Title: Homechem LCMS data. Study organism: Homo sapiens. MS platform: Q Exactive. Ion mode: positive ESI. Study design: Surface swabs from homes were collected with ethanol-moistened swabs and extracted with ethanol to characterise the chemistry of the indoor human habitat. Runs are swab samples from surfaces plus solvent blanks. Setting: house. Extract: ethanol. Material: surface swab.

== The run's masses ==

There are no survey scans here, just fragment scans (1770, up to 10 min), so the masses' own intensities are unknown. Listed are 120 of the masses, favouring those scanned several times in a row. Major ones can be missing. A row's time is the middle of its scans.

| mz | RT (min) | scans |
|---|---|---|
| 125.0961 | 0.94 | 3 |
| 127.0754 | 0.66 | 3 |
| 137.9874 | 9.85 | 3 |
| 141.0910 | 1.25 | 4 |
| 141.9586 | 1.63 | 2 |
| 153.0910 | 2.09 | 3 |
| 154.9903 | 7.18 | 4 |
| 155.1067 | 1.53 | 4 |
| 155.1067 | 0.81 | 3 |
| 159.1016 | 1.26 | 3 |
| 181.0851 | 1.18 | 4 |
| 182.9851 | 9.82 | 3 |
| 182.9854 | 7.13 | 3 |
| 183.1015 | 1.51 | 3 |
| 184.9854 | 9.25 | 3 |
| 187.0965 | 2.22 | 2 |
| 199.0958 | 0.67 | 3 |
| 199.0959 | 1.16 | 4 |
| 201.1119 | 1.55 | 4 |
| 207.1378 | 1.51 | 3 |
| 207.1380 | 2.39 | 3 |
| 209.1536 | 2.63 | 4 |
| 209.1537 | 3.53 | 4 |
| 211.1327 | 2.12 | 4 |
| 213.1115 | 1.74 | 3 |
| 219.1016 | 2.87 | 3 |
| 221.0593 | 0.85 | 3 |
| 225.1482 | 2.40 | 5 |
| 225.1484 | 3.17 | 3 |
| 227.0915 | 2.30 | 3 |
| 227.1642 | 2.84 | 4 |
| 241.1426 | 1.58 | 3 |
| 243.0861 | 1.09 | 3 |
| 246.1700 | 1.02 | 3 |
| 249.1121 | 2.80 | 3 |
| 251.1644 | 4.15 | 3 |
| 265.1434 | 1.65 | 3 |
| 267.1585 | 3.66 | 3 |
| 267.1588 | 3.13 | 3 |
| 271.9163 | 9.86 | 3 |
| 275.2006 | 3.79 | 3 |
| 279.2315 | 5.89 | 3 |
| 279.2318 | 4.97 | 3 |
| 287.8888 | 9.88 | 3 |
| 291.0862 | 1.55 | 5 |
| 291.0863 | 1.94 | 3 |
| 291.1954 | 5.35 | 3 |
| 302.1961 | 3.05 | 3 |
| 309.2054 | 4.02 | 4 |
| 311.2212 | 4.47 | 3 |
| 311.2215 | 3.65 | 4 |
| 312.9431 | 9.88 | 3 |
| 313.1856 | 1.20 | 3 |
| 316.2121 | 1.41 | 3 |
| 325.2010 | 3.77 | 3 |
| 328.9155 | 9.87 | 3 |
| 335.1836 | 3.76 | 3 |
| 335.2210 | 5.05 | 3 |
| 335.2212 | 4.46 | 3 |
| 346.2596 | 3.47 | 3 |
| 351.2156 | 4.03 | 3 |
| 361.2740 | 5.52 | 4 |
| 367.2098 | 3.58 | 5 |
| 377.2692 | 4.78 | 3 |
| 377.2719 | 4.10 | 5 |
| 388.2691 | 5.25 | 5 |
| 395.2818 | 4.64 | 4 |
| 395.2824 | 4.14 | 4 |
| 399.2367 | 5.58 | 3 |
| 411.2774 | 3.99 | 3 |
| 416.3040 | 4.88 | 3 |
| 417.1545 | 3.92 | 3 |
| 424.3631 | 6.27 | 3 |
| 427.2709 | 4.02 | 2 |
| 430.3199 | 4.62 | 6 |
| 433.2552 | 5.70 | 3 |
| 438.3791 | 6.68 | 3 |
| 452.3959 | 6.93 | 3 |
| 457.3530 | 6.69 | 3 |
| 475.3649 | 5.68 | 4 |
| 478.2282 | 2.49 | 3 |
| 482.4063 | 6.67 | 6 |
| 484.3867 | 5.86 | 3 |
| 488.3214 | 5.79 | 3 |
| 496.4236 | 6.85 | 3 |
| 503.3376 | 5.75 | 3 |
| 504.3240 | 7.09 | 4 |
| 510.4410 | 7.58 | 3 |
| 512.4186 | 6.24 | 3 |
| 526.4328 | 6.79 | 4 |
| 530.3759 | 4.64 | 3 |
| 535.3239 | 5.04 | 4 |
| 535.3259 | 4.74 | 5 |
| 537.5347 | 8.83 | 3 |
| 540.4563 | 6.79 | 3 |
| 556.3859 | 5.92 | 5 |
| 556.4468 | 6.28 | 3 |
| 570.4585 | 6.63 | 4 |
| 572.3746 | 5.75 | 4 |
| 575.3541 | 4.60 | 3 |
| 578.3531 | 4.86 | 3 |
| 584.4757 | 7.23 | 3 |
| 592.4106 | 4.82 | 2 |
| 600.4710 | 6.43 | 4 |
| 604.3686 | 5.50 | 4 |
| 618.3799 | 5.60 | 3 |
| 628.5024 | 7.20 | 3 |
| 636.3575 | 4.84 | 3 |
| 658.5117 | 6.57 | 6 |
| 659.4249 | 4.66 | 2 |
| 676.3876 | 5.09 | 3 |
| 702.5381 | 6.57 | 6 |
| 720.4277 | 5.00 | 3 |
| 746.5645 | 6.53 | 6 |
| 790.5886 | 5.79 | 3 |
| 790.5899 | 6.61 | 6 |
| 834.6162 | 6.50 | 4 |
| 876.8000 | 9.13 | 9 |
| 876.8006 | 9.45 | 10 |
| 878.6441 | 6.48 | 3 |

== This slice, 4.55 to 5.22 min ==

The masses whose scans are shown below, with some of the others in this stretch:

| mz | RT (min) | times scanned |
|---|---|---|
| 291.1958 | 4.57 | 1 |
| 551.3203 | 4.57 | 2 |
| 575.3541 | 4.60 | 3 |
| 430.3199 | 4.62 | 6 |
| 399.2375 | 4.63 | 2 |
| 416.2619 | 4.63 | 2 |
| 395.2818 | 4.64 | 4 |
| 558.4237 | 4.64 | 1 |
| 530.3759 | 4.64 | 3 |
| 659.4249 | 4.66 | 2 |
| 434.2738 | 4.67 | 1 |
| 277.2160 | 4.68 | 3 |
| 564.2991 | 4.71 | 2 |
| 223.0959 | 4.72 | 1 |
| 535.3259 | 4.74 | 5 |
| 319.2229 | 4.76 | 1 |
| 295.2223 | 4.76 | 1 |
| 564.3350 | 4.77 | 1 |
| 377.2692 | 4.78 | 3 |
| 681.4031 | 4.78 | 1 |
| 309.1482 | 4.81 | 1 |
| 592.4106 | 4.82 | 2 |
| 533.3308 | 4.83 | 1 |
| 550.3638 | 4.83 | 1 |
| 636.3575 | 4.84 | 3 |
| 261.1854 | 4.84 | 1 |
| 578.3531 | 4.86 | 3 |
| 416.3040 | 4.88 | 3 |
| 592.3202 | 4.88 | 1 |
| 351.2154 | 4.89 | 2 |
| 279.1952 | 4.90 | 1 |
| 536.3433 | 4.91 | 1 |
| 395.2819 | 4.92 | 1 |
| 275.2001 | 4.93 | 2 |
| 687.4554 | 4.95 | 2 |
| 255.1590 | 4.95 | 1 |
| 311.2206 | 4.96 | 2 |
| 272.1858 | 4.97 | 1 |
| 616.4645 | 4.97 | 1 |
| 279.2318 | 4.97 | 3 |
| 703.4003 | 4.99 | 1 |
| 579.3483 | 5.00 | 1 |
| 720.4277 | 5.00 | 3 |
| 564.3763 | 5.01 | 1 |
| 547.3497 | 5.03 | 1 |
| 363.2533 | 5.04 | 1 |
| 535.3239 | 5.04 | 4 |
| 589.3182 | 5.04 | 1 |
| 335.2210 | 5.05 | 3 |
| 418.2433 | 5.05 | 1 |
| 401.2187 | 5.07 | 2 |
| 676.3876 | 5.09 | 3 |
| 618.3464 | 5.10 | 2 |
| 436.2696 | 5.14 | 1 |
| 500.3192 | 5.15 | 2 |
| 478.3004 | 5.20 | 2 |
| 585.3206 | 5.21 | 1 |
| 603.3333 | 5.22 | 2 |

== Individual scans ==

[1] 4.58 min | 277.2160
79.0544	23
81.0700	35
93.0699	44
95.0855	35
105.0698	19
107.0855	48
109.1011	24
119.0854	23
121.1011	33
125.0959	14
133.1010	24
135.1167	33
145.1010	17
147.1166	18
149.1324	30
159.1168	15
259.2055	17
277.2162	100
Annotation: The ion is C18H29O2+.
Peak assignments:
- 79.0544 = C6H7+
- 81.0700 = C6H9+
- 93.0699 = C7H9+
- 95.0855 = C7H11+
- 105.0698 = C8H9+
- 107.0855 = C8H11+
- 109.1011 = C8H13+
- 119.0854 = C9H11+
- 121.1011 = C9H13+
- 125.0959 = C8H13O+
- 133.1010 = C10H13+
- 135.1167 = C10H15+
- 145.1010 = C11H13+
- 147.1166 = C11H15+
- 149.1324 = C11H17+
- 159.1168 = C12H15+
- 259.2055 = C18H27O+ (H2O lost)
- 277.2162 = C18H29O2+ precursor

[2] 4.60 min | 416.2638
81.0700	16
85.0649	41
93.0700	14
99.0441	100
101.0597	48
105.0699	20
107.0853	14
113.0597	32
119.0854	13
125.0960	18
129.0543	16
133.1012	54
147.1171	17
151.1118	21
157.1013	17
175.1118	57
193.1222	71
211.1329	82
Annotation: Ion C21H38NO7+, likely [M+NH4]+ of C21H34O7; structure open.
Peak assignments:
- 81.0700 = C6H9+
- 85.0649 = C5H9O+
- 93.0700 = C7H9+
- 99.0441 = C5H7O2+
- 101.0597 = C5H9O2+
- 105.0699 = C8H9+
- 107.0853 = C8H11+
- 113.0597 = C6H9O2+
- 119.0854 = C9H11+
- 125.0960 = C8H13O+
- 129.0543 = C6H9O3+
- 133.1012 = C10H13+
- 147.1171 = C11H15+
- 151.1118 = C10H15O+
- 157.1013 = C12H13+
- 175.1118 = C12H15O+
- 193.1222 = C12H17O2+
- 211.1329 = C12H19O3+

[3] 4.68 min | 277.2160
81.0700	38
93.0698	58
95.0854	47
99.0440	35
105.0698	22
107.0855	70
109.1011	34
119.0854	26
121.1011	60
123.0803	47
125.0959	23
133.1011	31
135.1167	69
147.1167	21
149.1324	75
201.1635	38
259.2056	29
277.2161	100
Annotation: The ion is C18H29O2+. Class: Prenol lipids.
Peak assignments:
- 81.0700 = C6H9+
- 93.0698 = C7H9+
- 95.0854 = C7H11+
- 99.0440 = C5H7O2+
- 105.0698 = C8H9+
- 107.0855 = C8H11+
- 109.1011 = C8H13+
- 119.0854 = C9H11+
- 121.1011 = C9H13+
- 123.0803 = C8H11O+
- 125.0959 = C8H13O+
- 133.1011 = C10H13+
- 135.1167 = C10H15+
- 147.1167 = C11H15+
- 149.1324 = C11H17+
- 201.1635 = C15H21+ (C3H8O2 lost)
- 259.2056 = C18H27O+ (H2O lost)
- 277.2161 = C18H29O2+ precursor

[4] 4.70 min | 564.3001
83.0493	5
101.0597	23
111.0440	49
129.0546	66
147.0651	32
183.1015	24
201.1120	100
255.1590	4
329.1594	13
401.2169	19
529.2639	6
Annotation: Ion C26H46NO12+, likely [M+NH4]+ of C26H42O12; structure open. Class: Carboxylic acids and derivatives.
Peak assignments:
- 83.0493 = C5H7O+
- 101.0597 = C5H9O2+
- 111.0440 = C6H7O2+
- 129.0546 = C6H9O3+
- 147.0651 = C6H11O4+
- 183.1015 = C10H15O3+
- 201.1120 = C10H17O4+
- 255.1590 = C14H23O4+
- 329.1594 = C16H25O7+
- 401.2169 = C20H33O8+
- 529.2639 = C26H41O11+ (H2O + NH3 lost)
Possible structures for C26H42O12 [M+NH4]+ (probability):
- O=C(O)CCCCC(=O)OCCCCOC(=O)CCCCC(=O)OCCCCOC(=O)CCCCC(=O)O (in silico): 0.18
- none of these: 0.82

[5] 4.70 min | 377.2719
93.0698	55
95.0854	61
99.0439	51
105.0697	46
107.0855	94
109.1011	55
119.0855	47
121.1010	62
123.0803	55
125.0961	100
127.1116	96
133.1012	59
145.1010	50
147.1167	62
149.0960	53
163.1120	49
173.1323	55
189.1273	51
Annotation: Formula only (level 4): ion C20H41O4S+; adduct uncertain.
Peak assignments:
- 93.0698 = C7H9+
- 95.0854 = C7H11+
- 99.0439 = C5H7O2+
- 105.0697 = C8H9+
- 107.0855 = C8H11+
- 109.1011 = C8H13+
- 119.0855 = C9H11+
- 121.1010 = C9H13+
- 123.0803 = C8H11O+
- 125.0961 = C8H13O+
- 127.1116 = C8H15O+
- 133.1012 = C10H13+
- 145.1010 = C11H13+
- 147.1167 = C11H15+
- 149.0960 = C10H13O+
- 163.1120 = C11H15O+
- 173.1323 = C13H17+
- 189.1273 = C13H17O+

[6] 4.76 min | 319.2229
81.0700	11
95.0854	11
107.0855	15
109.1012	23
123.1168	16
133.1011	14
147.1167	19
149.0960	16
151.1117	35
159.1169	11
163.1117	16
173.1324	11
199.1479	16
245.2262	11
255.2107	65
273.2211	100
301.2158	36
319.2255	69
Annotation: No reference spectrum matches. No confident formula. Small ions: 151.1117 C10H15O+, 123.1168 C9H15+, 109.1012 C8H13+, 107.0855 C8H11+, 95.0854 C7H11+, 81.0700 C6H9+.

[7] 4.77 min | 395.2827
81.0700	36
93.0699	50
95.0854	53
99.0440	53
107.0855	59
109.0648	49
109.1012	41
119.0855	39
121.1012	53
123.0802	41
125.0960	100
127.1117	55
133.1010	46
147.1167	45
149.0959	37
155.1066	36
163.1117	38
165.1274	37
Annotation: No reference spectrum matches. Ranked ion formulas (unconfirmed): C20H43O5S+, score 0.62. If right, neutral C20H42O5S, [M+H]+. Under C20H43O5S+: peaks explained: 165.1274 C11H17O+, 163.1117 C11H15O+, 155.1066 C9H15O2+, 149.0959 C10H13O+, 147.1167 C11H15+, 133.1010 C10H13+, 127.1117 C8H15O+, 125.0960 C8H13O+, 123.0802 C8H11O+, 121.1012 C9H13+, 119.0855 C9H11+, 109.1012 C8H13+, 109.0648 C7H9O+, 107.0855 C8H11+, 99.0440 C5H7O2+, 95.0854 C7H11+, 93.0699 C7H9+, 81.0700 C6H9+.

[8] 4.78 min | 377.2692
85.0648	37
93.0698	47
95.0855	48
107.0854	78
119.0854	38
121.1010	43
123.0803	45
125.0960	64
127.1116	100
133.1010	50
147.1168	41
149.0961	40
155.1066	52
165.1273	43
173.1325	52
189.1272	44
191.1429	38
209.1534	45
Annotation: Ion formula probably C23H37O4+. This scan alone may not settle the call.
Peak assignments:
- 85.0648 = C5H9O+
- 93.0698 = C7H9+
- 95.0855 = C7H11+
- 107.0854 = C8H11+
- 119.0854 = C9H11+
- 121.1010 = C9H13+
- 123.0803 = C8H11O+
- 125.0960 = C8H13O+
- 127.1116 = C8H15O+
- 133.1010 = C10H13+
- 147.1168 = C11H15+
- 149.0961 = C10H13O+
- 155.1066 = C9H15O2+
- 165.1273 = C11H17O+
- 173.1325 = C13H17+
- 189.1272 = C13H17O+
- 191.1429 = C13H19O+
- 209.1534 = C13H21O2+

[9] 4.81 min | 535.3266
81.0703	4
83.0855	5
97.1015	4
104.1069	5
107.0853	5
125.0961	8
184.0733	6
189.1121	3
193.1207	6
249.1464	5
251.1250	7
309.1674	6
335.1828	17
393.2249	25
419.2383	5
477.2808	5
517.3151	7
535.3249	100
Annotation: Ion formula probably C30H47O8+. This scan alone may not settle the call.

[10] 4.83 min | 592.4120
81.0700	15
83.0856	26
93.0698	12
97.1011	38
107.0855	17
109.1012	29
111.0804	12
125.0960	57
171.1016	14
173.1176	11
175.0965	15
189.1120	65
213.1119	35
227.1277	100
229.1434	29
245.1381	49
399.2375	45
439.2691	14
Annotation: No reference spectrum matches. Ranked ion formulas (unconfirmed): C34H59NO5P+, score 0.21. Small ions: 173.1176 C9H17O3+, 171.1016 C9H15O3+, 125.0960 C8H13O+, 111.0804 C7H11O+, 109.1012 C8H13+, 107.0855 C8H11+, 97.1011 C7H13+, 93.0698 C7H9+, 83.0856 C6H11+, 81.0700 C6H9+.

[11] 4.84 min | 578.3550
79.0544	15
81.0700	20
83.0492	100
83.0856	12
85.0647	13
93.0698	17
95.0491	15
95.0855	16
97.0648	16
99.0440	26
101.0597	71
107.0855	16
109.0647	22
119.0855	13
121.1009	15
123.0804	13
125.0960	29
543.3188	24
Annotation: Ion formula probably C28H52NO11+.
Peak assignments:
- 79.0544 = C6H7+
- 81.0700 = C6H9+
- 83.0492 = C5H7O+
- 83.0856 = C6H11+
- 85.0647 = C5H9O+
- 93.0698 = C7H9+
- 95.0491 = C6H7O+
- 95.0855 = C7H11+
- 97.0648 = C6H9O+
- 99.0440 = C5H7O2+
- 101.0597 = C5H9O2+
- 107.0855 = C8H11+
- 109.0647 = C7H9O+
- 119.0855 = C9H11+
- 121.1009 = C9H13+
- 123.0804 = C8H11O+
- 125.0960 = C8H13O+

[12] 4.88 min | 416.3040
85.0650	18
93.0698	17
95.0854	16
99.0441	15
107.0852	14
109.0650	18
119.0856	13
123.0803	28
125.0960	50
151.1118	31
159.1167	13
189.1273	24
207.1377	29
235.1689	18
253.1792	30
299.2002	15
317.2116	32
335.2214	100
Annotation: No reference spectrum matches. No confident formula. Small ions: 159.1167 C12H15+, 151.1118 C10H15O+, 125.0960 C8H13O+, 123.0803 C8H11O+, 119.0856 C9H11+, 109.0650 C7H9O+, 107.0852 C8H11+, 99.0441 C5H7O2+, 95.0854 C7H11+, 93.0698 C7H9+, 85.0650 C5H9O+.

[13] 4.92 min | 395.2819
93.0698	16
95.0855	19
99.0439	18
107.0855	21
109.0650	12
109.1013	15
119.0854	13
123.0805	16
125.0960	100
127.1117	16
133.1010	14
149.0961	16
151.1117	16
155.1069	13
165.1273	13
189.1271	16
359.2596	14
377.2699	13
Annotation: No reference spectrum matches. Ranked ion formulas (unconfirmed): C20H43O5S+, score 0.14; C22H40N2O2P+, score 0.12. Mass differences fit 2 H2O to 359.2596. Small ions: 165.1273 C11H17O+, 155.1069 C9H15O2+, 151.1117 C10H15O+, 149.0961 C10H13O+, 133.1010 C10H13+, 127.1117 C8H15O+, 125.0960 C8H13O+, 123.0805 C8H11O+, 119.0854 C9H11+, 109.1013 C8H13+, 109.0650 C7H9O+, 107.0855 C8H11+, 99.0439 C5H7O2+, 95.0855 C7H11+, 93.0698 C7H9+.

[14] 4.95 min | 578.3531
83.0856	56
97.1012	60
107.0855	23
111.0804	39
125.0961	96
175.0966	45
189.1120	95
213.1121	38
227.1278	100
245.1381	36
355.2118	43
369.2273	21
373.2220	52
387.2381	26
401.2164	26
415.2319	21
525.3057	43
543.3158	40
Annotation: Ion formula probably C28H52NO11+.
Peak assignments:
- 83.0856 = C6H11+
- 97.1012 = C7H13+
- 107.0855 = C8H11+
- 111.0804 = C7H11O+
- 125.0961 = C8H13O+
- 175.0966 = C8H15O4+
- 189.1120 = C9H17O4+
- 213.1121 = C11H17O4+
- 227.1278 = C12H19O4+
- 245.1381 = C12H21O5+
- 355.2118 = C19H31O6+
- 369.2273 = C20H33O6+
- 373.2220 = C19H33O7+
- 387.2381 = C20H35O7+
- 401.2164 = C20H33O8+
- 415.2319 = C21H35O8+
- 525.3057 = C28H45O9+ (2 H2O + NH3 lost)
- 543.3158 = C28H47O10+ (H2O + NH3 lost)

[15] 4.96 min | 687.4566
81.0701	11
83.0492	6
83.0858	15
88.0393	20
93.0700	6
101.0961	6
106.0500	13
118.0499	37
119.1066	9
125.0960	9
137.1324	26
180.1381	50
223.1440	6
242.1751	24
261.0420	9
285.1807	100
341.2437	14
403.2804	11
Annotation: Ion C34H63N4O10+, likely [M+H]+ of C34H62N4O10; structure open.
Peak assignments:
- 81.0701 = C6H9+
- 83.0492 = C5H7O+
- 83.0858 = C6H11+
- 88.0393 = C3H6NO2+
- 93.0700 = C7H9+
- 101.0961 = C6H13O+
- 106.0500 = C3H8NO3+
- 118.0499 = C4H8NO3+
- 119.1066 = C6H15O2+
- 125.0960 = C8H13O+
- 137.1324 = C10H17+
- 180.1381 = C11H18NO+
- 223.1440 = C12H19N2O2+
- 242.1751 = C13H24NO3+
- 285.1807 = C14H25N2O4+
- 341.2437 = C18H33N2O4+
- 403.2804 = C20H39N2O6+
Possible structures for C34H62N4O10 [M+H]+ (probability):
- CC1(C)CC(NC(=O)OCCCCCCOC(=O)NC2CC(C)(C)CC(C)(CNC(=O)OCCO)C2)CC(C)(CNC(=O)OCCO)C1 (in silico): 0.15
- CC1(C)CC(NC(=O)OCCO)CC(C)(CNC(=O)OCCCCCCOC(=O)NCC2(C)CC(NC(=O)OCCO)CC(C)(C)C2)C1 (in silico): 0.03
- none of these: 0.82

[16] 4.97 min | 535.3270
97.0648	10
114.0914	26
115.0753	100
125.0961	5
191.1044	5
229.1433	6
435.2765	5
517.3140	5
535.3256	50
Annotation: Ion formula probably C30H47O8+. This scan alone may not settle the call.
Peak assignments:
- 97.0648 = C6H9O+
- 115.0753 = C6H11O2+
- 125.0961 = C8H13O+
- 229.1433 = C12H21O4+
- 517.3140 = C30H45O7+ (H2O lost)
- 535.3256 = C30H47O8+ precursor
Possible structures for C30H46O8 [M+H]+ (probability):
- Cucurbitacin H, CC1(C)C(=O)C(O)CC2C1=CCC1C2(C)C(=O)CC2(C)C(C(C)(O)C(=O)CC(O)C(C)(C)O)C(O)CC12C: 0.10
- CC(C)(O)C(O)CC(=O)C(C)(O)C1C(O)CC2(C)C3CC=C4C(CC(=O)C(O)C4(C)C)C3(C)C(=O)CC12C: 0.08
- none of these: 0.82

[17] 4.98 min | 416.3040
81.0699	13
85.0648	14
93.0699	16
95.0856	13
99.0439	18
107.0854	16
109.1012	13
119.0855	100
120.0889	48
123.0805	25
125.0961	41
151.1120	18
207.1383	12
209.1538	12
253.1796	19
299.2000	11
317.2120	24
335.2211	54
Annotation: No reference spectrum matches. No confident formula. Small ions: 151.1120 C10H15O+, 125.0961 C8H13O+, 123.0805 C8H11O+, 119.0855 C9H11+, 109.1012 C8H13+, 107.0854 C8H11+, 99.0439 C5H7O2+, 95.0856 C7H11+, 93.0699 C7H9+, 85.0648 C5H9O+, 81.0699 C6H9+.

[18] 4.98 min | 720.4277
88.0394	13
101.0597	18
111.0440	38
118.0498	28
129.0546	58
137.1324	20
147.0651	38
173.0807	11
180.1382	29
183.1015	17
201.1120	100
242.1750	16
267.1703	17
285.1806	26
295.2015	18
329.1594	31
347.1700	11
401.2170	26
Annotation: Ion formula probably C34H62N3O13+.
Peak assignments:
- 88.0394 = C3H6NO2+
- 101.0597 = C5H9O2+
- 111.0440 = C6H7O2+
- 118.0498 = C4H8NO3+
- 129.0546 = C6H9O3+
- 137.1324 = C10H17+
- 147.0651 = C6H11O4+
- 173.0807 = C8H13O4+
- 180.1382 = C11H18NO+
- 183.1015 = C10H15O3+
- 201.1120 = C10H17O4+
- 242.1750 = C13H24NO3+
- 267.1703 = C14H23N2O3+
- 285.1806 = C14H25N2O4+
- 295.2015 = C16H27N2O3+
- 329.1594 = C16H25O7+
- 347.1700 = C16H27O8+
- 401.2170 = C20H33O8+

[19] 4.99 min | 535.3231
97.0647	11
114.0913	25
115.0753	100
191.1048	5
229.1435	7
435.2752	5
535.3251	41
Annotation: Ion formula probably C28H48NaO8+. This scan alone may not settle the call.
Peak assignments:
- 97.0647 = C6H9O+
- 115.0753 = C6H11O2+
- 191.1048 = C10H16NaO2+
- 229.1435 = C12H21O4+
- 435.2752 = C25H39O6+
- 535.3251 = C28H48NaO8+ precursor

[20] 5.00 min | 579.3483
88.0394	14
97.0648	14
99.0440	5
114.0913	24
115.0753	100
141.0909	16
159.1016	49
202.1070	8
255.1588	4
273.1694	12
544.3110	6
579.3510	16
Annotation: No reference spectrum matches. Ranked ion formulas (unconfirmed): C27H51N2O11+, score 0.30. Small ions: 159.1016 C8H15O3+, 141.0909 C8H13O2+, 115.0753 C6H11O2+, 114.0913 C6H12NO+, 97.0648 C6H9O+, 88.0394 C3H6NO2+.

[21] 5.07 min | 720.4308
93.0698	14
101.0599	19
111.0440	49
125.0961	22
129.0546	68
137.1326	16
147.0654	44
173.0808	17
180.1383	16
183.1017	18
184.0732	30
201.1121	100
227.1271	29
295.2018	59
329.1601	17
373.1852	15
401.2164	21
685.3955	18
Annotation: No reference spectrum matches. No confident formula. Mass differences fit H2O + NH3 to 685.3955. Small ions: 173.0808 C8H13O4+, 147.0654 C6H11O4+, 137.1326 C10H17+, 129.0546 C6H9O3+, 125.0961 C8H13O+, 111.0440 C6H7O2+, 101.0599 C5H9O2+, 93.0698 C7H9+.

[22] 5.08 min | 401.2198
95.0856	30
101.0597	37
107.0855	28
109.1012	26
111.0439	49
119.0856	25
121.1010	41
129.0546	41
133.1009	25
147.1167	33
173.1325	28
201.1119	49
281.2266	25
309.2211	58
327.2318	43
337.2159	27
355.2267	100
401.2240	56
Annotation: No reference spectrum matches. No confident formula. Small ions: 173.1325 C13H17+, 147.1167 C11H15+, 133.1009 C10H13+, 129.0546 C6H9O3+, 121.1010 C9H13+, 119.0856 C9H11+, 111.0439 C6H7O2+, 109.1012 C8H13+, 107.0855 C8H11+, 101.0597 C5H9O2+, 95.0856 C7H11+.

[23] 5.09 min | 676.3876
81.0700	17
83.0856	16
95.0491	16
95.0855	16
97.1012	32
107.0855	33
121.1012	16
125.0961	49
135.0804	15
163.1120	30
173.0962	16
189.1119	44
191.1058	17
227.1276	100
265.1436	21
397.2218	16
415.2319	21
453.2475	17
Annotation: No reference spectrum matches. Ranked ion formulas (unconfirmed): C33H58NO13+, score 0.10; C37H58NO8S+, score 0.08. Small ions: 163.1120 C11H15O+, 135.0804 C9H11O+, 125.0961 C8H13O+, 121.1012 C9H13+, 107.0855 C8H11+, 97.1012 C7H13+, 95.0855 C7H11+, 95.0491 C6H7O+, 83.0856 C6H11+, 81.0700 C6H9+.

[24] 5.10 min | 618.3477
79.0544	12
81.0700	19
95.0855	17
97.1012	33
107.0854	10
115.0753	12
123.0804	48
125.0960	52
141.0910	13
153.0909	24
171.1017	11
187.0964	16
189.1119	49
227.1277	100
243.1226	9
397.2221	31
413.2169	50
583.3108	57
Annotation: Ion formula probably C30H52NO12+. Another ion of the same compound would help confirm this.
Peak assignments:
- 79.0544 = C6H7+
- 81.0700 = C6H9+
- 95.0855 = C7H11+
- 97.1012 = C7H13+
- 107.0854 = C8H11+
- 115.0753 = C6H11O2+
- 123.0804 = C8H11O+
- 125.0960 = C8H13O+
- 141.0910 = C8H13O2+
- 153.0909 = C9H13O2+
- 171.1017 = C9H15O3+
- 187.0964 = C9H15O4+
- 189.1119 = C9H17O4+
- 227.1277 = C12H19O4+
- 243.1226 = C12H19O5+
- 397.2221 = C21H33O7+
- 413.2169 = C21H33O8+
- 583.3108 = C30H47O11+ (H2O + NH3 lost)

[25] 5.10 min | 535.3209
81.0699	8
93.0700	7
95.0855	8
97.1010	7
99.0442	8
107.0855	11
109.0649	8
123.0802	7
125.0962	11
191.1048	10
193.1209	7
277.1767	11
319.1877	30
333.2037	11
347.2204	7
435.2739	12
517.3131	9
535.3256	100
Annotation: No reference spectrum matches. No confident formula. Small ions: 125.0962 C8H13O+, 123.0802 C8H11O+, 109.0649 C7H9O+, 107.0855 C8H11+, 99.0442 C5H7O2+, 97.1010 C7H13+, 95.0855 C7H11+, 93.0700 C7H9+, 81.0699 C6H9+.

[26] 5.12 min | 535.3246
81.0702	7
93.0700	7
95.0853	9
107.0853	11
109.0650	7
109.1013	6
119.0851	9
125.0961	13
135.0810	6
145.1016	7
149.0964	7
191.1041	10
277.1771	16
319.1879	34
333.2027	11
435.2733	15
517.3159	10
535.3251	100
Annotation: Ion formula probably C28H48NaO8+. This scan alone may not settle the call.
Peak assignments:
- 81.0702 = C6H9+
- 93.0700 = C7H9+
- 95.0853 = C7H11+
- 107.0853 = C8H11+
- 109.0650 = C7H9O+
- 109.1013 = C8H13+
- 119.0851 = C9H11+
- 125.0961 = C8H13O+
- 135.0810 = C9H11O+
- 145.1016 = C11H13+
- 149.0964 = C10H13O+
- 191.1041 = C10H16NaO2+
- 277.1771 = C15H26NaO3+
- 319.1879 = C17H28NaO4+
- 333.2027 = C18H30NaO4+
- 535.3251 = C28H48NaO8+ precursor

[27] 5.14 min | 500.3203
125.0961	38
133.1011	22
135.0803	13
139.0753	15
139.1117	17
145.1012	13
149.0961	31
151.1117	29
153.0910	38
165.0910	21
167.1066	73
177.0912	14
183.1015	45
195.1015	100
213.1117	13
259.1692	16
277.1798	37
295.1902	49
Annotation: Ion C26H46NO8+, likely [M+NH4]+ of C26H42O8; structure open. This scan alone may not settle the call.
Peak assignments:
- 125.0961 = C8H13O+
- 133.1011 = C10H13+
- 135.0803 = C9H11O+
- 139.0753 = C8H11O2+
- 139.1117 = C9H15O+
- 145.1012 = C11H13+
- 149.0961 = C10H13O+
- 151.1117 = C10H15O+
- 153.0910 = C9H13O2+
- 165.0910 = C10H13O2+
- 167.1066 = C10H15O2+
- 177.0912 = C11H13O2+
- 183.1015 = C10H15O3+
- 195.1015 = C11H15O3+
- 213.1117 = C11H17O4+
- 259.1692 = C17H23O2+
- 277.1798 = C17H25O3+
- 295.1902 = C17H27O4+

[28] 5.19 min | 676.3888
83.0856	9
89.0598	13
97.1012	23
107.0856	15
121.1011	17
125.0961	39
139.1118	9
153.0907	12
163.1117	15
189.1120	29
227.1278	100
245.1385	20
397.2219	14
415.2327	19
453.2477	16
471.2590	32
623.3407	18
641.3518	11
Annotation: Ion formula probably C33H58NO13+. Another ion of the same compound would help confirm this.
Peak assignments:
- 83.0856 = C6H11+
- 89.0598 = C4H9O2+
- 97.1012 = C7H13+
- 107.0856 = C8H11+
- 121.1011 = C9H13+
- 125.0961 = C8H13O+
- 139.1118 = C9H15O+
- 153.0907 = C9H13O2+
- 163.1117 = C11H15O+
- 189.1120 = C9H17O4+
- 227.1278 = C12H19O4+
- 245.1385 = C12H21O5+
- 397.2219 = C21H33O7+
- 415.2327 = C21H35O8+
- 453.2477 = C24H37O8+
- 471.2590 = C24H39O9+
- 623.3407 = C33H51O11+ (2 H2O + NH3 lost)
- 641.3518 = C33H53O12+ (H2O + NH3 lost)

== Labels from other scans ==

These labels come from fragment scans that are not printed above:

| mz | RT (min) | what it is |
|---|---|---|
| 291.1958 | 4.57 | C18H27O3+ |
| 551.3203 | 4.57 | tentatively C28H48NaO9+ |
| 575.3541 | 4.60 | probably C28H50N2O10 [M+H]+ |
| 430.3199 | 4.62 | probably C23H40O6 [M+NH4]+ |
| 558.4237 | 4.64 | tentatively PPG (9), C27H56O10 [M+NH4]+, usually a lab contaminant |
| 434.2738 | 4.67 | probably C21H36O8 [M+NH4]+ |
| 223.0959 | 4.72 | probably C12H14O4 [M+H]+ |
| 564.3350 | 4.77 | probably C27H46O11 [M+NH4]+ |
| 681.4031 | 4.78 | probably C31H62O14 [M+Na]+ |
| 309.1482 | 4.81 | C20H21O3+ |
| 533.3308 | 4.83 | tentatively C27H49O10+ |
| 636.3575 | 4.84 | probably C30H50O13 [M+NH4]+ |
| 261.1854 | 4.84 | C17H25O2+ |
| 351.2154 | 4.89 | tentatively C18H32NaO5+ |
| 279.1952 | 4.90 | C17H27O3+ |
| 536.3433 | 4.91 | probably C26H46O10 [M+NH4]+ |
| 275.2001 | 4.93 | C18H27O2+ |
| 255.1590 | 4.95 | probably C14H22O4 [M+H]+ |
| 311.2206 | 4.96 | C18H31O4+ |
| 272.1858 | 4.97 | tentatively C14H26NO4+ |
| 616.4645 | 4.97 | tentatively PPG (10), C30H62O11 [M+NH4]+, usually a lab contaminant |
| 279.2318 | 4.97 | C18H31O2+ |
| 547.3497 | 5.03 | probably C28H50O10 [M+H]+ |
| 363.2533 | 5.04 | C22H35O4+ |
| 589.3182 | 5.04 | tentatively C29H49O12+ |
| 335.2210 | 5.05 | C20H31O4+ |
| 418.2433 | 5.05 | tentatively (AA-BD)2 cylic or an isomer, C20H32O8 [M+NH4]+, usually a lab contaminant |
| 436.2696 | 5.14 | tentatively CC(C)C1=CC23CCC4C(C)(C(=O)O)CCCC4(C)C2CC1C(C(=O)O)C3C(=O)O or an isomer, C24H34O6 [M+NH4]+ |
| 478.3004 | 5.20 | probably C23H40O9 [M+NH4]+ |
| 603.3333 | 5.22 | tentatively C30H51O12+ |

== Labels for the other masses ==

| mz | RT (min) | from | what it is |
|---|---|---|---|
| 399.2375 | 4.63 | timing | probably [M+H-H2O]+ of the molecule that gives 434.2738 (C21H36O8) |
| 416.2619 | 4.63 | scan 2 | probably C21H34O7 [M+NH4]+ |
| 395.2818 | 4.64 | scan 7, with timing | probably [M+H-H2O]+ of the molecule that gives 430.3199 (C23H40O6) |
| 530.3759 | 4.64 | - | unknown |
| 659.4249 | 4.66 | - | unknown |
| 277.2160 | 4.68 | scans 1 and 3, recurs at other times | C18H29O2+ (perhaps background, or a peak's tail) |
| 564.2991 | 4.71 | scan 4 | probably C26H42O12 [M+NH4]+ |
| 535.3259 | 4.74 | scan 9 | tentatively C30H47O8+ |
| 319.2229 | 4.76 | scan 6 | unknown |
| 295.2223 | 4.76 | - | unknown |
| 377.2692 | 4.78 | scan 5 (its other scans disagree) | C20H41O4S+ |
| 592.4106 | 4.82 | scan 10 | unknown |
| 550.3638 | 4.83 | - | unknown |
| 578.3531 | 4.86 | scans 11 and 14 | tentatively C28H52NO11+ |
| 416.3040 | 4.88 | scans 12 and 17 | unknown |
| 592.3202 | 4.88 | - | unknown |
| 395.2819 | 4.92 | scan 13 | unknown |
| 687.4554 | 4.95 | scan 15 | probably C34H62N4O10 [M+H]+ |
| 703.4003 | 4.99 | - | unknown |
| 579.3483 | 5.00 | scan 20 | unknown |
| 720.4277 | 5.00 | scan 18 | tentatively C34H62N3O13+ |
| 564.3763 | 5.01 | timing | probably [M+NH4]+ of the molecule that gives 547.3497 (C28H50O10) |
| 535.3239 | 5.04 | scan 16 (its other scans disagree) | tentatively C30H47O8+ |
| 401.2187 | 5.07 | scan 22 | unknown |
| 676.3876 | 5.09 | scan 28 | tentatively C33H58NO13+ |
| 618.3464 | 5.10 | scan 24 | tentatively C30H52NO12+ |
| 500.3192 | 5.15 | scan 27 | probably C26H42O8 [M+NH4]+ |
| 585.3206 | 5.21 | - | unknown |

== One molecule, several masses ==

- At 4.62 min, 2 masses probably come from one molecule, C23H40O6: 430.3199 [M+NH4]+ and 395.2818 [M+H-H2O]+.
- At 4.67 min, 2 masses probably come from one molecule, C21H36O8: 434.2738 [M+NH4]+ and 399.2375 [M+H-H2O]+.
- At 5.03 min, 2 masses probably come from one molecule, C28H50O10: 547.3497 [M+H]+ and 564.3763 [M+NH4]+.